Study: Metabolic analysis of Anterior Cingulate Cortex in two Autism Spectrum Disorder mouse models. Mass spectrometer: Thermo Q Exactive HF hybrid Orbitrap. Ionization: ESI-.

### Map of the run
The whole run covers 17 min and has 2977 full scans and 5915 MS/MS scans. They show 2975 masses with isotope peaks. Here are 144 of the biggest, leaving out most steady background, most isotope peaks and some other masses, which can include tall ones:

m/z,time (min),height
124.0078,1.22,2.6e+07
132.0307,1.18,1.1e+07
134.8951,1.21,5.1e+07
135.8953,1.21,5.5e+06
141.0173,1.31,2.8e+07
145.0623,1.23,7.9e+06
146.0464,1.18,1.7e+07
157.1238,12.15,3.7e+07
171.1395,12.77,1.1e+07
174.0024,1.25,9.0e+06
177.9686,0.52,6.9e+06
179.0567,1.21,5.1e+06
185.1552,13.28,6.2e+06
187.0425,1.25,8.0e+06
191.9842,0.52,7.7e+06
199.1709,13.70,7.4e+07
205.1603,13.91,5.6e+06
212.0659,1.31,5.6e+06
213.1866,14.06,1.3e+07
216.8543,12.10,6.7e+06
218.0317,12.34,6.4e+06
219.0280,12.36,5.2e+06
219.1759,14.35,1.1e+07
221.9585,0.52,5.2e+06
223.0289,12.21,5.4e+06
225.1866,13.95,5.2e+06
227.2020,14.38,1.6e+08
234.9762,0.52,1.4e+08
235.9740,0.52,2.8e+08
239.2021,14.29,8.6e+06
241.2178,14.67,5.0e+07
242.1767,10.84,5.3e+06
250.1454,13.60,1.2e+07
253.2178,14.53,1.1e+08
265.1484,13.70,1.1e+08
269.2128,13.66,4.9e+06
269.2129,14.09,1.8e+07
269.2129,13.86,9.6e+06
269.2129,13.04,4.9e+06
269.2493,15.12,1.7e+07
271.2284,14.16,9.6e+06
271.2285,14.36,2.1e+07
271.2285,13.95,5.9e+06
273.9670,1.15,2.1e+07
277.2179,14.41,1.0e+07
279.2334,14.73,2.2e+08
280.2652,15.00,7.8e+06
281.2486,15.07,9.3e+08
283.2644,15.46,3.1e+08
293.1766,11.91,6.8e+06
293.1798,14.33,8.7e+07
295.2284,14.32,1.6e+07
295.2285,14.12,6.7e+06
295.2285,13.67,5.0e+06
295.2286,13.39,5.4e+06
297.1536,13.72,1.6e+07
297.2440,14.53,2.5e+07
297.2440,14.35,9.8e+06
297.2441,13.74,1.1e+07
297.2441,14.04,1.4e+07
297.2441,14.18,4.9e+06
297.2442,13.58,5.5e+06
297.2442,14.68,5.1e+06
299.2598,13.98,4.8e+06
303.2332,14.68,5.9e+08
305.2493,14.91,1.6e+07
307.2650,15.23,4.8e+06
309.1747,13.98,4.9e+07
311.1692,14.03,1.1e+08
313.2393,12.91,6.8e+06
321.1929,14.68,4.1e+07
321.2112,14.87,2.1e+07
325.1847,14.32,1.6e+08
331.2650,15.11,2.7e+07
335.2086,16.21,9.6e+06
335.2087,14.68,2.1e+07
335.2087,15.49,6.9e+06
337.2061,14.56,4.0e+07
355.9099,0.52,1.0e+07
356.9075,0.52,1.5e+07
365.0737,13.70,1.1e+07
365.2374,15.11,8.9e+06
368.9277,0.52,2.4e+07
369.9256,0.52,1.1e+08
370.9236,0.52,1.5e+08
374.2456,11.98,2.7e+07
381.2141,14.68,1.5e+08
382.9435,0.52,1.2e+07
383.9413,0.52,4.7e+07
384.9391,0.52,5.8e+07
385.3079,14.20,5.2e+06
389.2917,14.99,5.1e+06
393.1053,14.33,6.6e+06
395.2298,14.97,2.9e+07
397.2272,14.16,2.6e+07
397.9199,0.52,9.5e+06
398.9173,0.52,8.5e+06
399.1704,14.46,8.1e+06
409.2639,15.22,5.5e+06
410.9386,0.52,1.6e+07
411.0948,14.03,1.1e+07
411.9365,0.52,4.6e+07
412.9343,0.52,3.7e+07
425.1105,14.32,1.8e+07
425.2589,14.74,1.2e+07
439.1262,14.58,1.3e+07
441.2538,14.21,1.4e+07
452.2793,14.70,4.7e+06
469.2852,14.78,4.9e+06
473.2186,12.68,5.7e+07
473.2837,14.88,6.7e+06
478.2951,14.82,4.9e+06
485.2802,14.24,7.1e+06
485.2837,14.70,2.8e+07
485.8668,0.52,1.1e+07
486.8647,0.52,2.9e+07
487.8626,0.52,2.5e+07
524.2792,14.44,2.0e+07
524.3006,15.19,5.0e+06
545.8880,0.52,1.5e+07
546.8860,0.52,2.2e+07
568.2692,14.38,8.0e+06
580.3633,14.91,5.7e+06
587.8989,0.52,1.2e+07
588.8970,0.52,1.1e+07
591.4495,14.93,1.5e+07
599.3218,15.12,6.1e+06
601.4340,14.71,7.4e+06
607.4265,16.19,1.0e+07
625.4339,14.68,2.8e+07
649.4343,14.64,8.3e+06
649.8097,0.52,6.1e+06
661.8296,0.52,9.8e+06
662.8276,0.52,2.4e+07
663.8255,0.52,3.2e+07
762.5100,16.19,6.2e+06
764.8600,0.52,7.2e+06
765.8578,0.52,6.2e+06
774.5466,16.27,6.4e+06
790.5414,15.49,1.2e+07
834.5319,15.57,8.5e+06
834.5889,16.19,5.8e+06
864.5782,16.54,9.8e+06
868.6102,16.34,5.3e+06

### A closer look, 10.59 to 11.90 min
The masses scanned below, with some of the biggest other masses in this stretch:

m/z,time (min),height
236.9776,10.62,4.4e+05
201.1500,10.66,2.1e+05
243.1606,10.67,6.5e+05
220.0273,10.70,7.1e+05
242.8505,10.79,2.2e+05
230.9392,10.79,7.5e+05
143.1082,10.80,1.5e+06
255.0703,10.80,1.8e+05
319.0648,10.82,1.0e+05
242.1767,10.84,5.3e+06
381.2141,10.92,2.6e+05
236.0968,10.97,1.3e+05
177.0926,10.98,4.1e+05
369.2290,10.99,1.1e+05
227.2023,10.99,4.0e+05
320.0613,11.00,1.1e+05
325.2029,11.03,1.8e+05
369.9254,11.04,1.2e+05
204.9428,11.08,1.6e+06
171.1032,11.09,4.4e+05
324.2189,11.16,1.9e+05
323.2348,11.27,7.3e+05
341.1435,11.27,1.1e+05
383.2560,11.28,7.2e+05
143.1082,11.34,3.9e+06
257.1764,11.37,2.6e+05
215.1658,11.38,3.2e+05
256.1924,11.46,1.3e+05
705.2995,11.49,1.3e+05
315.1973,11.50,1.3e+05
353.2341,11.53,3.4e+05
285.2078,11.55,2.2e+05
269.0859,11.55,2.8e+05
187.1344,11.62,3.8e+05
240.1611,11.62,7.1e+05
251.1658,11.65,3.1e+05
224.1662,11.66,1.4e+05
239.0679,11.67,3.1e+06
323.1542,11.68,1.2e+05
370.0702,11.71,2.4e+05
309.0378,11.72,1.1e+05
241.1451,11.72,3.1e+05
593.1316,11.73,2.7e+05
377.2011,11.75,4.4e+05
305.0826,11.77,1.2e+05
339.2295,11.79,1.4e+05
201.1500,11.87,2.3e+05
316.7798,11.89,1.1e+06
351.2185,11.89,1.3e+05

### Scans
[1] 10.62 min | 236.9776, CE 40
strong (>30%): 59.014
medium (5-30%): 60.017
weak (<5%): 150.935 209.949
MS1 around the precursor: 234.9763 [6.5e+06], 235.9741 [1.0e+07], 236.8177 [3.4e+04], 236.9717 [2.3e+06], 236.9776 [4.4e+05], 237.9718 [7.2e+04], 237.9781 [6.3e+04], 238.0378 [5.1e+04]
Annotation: Candidate ion formulas, none certain: C7H10BrO4-, score 0.10. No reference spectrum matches. The spectrum may be mixed.

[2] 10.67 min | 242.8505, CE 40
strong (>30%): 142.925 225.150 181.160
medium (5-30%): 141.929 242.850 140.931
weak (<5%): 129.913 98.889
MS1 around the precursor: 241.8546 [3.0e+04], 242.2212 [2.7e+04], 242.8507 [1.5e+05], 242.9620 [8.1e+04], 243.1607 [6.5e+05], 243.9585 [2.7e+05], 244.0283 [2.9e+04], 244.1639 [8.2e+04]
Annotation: Likely inorganic or metal-containing ion. The spectrum may be mixed.

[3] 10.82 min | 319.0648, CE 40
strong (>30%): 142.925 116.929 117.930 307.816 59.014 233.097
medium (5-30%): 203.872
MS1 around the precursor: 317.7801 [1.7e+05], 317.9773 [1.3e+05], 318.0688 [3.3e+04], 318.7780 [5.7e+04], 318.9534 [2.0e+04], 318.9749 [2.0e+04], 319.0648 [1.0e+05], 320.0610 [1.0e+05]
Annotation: Likely inorganic or metal-containing ion.

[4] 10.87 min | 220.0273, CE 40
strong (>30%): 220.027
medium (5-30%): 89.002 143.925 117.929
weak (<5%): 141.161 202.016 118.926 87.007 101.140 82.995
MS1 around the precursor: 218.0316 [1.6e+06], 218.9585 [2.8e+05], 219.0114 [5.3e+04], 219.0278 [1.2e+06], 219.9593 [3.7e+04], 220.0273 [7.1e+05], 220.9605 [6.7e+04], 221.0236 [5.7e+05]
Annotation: Likely inorganic or metal-containing ion.

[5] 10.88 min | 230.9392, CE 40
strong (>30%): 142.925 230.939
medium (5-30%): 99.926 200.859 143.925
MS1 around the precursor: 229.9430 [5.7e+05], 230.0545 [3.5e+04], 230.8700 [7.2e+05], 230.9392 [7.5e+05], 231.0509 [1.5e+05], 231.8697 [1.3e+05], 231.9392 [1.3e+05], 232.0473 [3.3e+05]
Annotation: Likely inorganic or metal-containing ion. The spectrum may be mixed.

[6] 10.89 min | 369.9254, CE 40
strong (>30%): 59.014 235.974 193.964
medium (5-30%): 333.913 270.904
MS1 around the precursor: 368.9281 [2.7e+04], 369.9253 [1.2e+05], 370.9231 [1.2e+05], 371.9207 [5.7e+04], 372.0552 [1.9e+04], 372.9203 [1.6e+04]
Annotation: Likely inorganic or metal-containing ion.

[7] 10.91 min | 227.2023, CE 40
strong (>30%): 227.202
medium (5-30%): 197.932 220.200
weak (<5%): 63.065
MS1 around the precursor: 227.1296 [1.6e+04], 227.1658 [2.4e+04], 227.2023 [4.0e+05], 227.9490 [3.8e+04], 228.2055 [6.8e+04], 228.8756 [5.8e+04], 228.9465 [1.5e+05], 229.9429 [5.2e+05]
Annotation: Ion formula probably C14H27O2-.

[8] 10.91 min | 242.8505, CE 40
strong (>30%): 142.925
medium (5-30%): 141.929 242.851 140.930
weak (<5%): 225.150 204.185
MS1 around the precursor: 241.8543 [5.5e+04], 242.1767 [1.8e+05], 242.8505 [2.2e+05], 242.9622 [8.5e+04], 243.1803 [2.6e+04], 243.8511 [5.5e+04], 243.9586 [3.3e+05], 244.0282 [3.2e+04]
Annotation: Likely inorganic or metal-containing ion. The spectrum may be mixed.

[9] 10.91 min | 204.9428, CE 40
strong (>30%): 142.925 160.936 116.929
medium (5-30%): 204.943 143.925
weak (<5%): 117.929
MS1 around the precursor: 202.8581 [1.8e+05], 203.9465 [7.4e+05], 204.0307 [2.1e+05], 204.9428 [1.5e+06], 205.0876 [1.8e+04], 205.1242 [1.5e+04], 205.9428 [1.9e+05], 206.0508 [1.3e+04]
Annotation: Likely inorganic or metal-containing ion.

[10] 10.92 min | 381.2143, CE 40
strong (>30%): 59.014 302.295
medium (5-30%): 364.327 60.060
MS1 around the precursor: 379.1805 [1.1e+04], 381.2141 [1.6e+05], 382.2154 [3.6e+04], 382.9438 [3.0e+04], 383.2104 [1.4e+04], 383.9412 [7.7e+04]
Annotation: Ion formula probably C17H33O9-. This scan alone may not settle the call.
Peaks:
- 59.014 C2H3O2-

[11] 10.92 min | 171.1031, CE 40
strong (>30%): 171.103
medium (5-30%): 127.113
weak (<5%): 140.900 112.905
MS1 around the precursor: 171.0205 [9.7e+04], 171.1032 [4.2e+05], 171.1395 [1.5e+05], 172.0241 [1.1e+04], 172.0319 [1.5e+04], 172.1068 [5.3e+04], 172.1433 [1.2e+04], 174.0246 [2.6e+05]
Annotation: Ion formula C9H15O3-; adduct and structure open.

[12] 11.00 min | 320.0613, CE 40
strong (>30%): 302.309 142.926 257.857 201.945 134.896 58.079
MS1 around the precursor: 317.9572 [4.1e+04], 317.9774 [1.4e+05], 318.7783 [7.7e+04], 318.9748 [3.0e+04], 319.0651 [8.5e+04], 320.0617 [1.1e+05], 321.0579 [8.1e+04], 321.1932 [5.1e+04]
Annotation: Likely inorganic or metal-containing ion.

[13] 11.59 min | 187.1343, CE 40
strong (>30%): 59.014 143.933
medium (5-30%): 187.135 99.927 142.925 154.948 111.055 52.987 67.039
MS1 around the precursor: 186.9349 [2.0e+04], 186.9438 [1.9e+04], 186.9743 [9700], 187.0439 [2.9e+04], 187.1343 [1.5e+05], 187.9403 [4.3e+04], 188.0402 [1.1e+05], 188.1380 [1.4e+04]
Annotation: Ion C10H19O3-, likely [M-H]- of C10H20O3; structure open.
Peaks:
- 187.135 C10H19O3- precursor
- 59.014 C2H3O2- loss of C8H16O
Possible structures for C10H20O3 [M-H]- (probability):
- 3-Hydroxydecanoic acid, CCCCCCCC(O)CC(=O)O 38%
- 3-hydroxy-4,6-dimethyloctanoic acid, CCC(C)CC(C)C(O)CC(=O)O 3%
- not listed 59%

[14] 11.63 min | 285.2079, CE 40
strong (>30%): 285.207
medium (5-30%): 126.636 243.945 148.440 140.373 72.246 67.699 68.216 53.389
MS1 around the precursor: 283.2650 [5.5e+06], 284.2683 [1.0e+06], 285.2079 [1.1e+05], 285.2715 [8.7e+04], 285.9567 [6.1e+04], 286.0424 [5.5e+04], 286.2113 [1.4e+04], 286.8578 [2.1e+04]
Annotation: Ion formula probably C16H29O4-. This scan alone may not settle the call. The spectrum may be mixed.

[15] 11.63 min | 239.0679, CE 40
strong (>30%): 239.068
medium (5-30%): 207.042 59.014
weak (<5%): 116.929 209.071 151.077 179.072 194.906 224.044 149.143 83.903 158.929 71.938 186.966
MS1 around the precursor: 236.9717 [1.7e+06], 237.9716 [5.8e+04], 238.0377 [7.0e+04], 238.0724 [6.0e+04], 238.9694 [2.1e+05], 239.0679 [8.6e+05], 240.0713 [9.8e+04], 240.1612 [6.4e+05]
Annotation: Ion formula C10H11N2O5-; adduct and structure open. Class: Phenols.
Peaks:
- 239.068 C10H11N2O5- precursor
- 207.042 C9H7N2O4- loss of CH4O
- 151.077 C9H11O2- loss of CN2O3
- 59.014 C2H3O2- loss of C8H8N2O3

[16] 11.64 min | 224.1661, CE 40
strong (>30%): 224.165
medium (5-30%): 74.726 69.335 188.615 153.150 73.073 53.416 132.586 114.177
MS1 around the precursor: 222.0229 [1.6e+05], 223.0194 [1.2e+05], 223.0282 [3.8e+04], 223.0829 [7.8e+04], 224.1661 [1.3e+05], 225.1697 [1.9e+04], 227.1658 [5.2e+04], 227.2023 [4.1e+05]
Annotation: Ion formula probably C13H22NO2-. This scan alone may not settle the call. Some main peaks are unassigned, so the spectrum may be mixed.

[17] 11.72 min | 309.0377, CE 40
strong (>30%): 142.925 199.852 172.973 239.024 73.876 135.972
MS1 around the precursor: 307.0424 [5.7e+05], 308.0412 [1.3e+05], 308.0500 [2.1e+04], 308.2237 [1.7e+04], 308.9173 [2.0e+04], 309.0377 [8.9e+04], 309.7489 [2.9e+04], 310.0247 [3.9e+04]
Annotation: Likely inorganic or metal-containing ion.

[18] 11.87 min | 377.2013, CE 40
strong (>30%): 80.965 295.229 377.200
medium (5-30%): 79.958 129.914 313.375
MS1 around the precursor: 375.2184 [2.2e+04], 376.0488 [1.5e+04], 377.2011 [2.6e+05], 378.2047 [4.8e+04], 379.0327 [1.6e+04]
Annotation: Ion formula C18H33O6S-; adduct and structure open.
Peaks:
- 377.200 C18H33O6S- precursor
- 295.229 C18H31O3- loss of H2O3S
- 80.965 HO3S-

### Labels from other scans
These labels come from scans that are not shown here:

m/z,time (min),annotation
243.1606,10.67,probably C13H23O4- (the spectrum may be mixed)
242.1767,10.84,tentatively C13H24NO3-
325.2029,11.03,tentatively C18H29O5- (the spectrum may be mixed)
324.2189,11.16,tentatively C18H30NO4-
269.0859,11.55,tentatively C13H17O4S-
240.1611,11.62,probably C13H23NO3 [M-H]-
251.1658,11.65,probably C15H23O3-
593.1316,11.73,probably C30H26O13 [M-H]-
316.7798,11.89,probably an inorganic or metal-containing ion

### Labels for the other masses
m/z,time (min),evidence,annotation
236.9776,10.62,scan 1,no label
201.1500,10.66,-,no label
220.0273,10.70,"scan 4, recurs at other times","probably an inorganic or metal-containing ion (perhaps background, or a peak's tail)"
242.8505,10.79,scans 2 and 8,probably an inorganic or metal-containing ion
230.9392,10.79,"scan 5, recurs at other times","probably an inorganic or metal-containing ion (perhaps background, or a peak's tail)"
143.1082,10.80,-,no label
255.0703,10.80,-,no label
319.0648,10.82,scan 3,probably an inorganic or metal-containing ion
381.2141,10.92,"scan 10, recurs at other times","tentatively C17H33O9- (perhaps background, or a peak's tail)"
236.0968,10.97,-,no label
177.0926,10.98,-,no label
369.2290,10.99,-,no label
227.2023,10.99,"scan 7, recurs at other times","tentatively C14H27O2- (perhaps background, or a peak's tail)"
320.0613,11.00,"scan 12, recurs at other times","probably an inorganic or metal-containing ion (perhaps background, or a peak's tail)"
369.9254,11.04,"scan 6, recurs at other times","probably an inorganic or metal-containing ion (perhaps background, or a peak's tail)"
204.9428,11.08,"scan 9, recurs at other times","probably an inorganic or metal-containing ion (perhaps background, or a peak's tail)"
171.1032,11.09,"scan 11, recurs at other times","probably C9H15O3- (perhaps background, or a peak's tail)"
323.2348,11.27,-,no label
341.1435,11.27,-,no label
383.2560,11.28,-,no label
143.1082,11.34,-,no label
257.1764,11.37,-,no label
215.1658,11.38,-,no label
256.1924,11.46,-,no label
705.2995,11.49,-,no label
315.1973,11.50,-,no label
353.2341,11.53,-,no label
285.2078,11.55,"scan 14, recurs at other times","tentatively C16H29O4- (the spectrum may be mixed) (perhaps background, or a peak's tail)"
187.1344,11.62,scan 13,probably C10H20O3 [M-H]-
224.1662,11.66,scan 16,tentatively C13H22NO2- (the spectrum may be mixed)
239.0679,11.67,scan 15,C10H11N2O5-
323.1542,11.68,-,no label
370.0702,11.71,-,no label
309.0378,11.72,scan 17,probably an inorganic or metal-containing ion
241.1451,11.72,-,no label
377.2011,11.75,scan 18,C18H33O6S-
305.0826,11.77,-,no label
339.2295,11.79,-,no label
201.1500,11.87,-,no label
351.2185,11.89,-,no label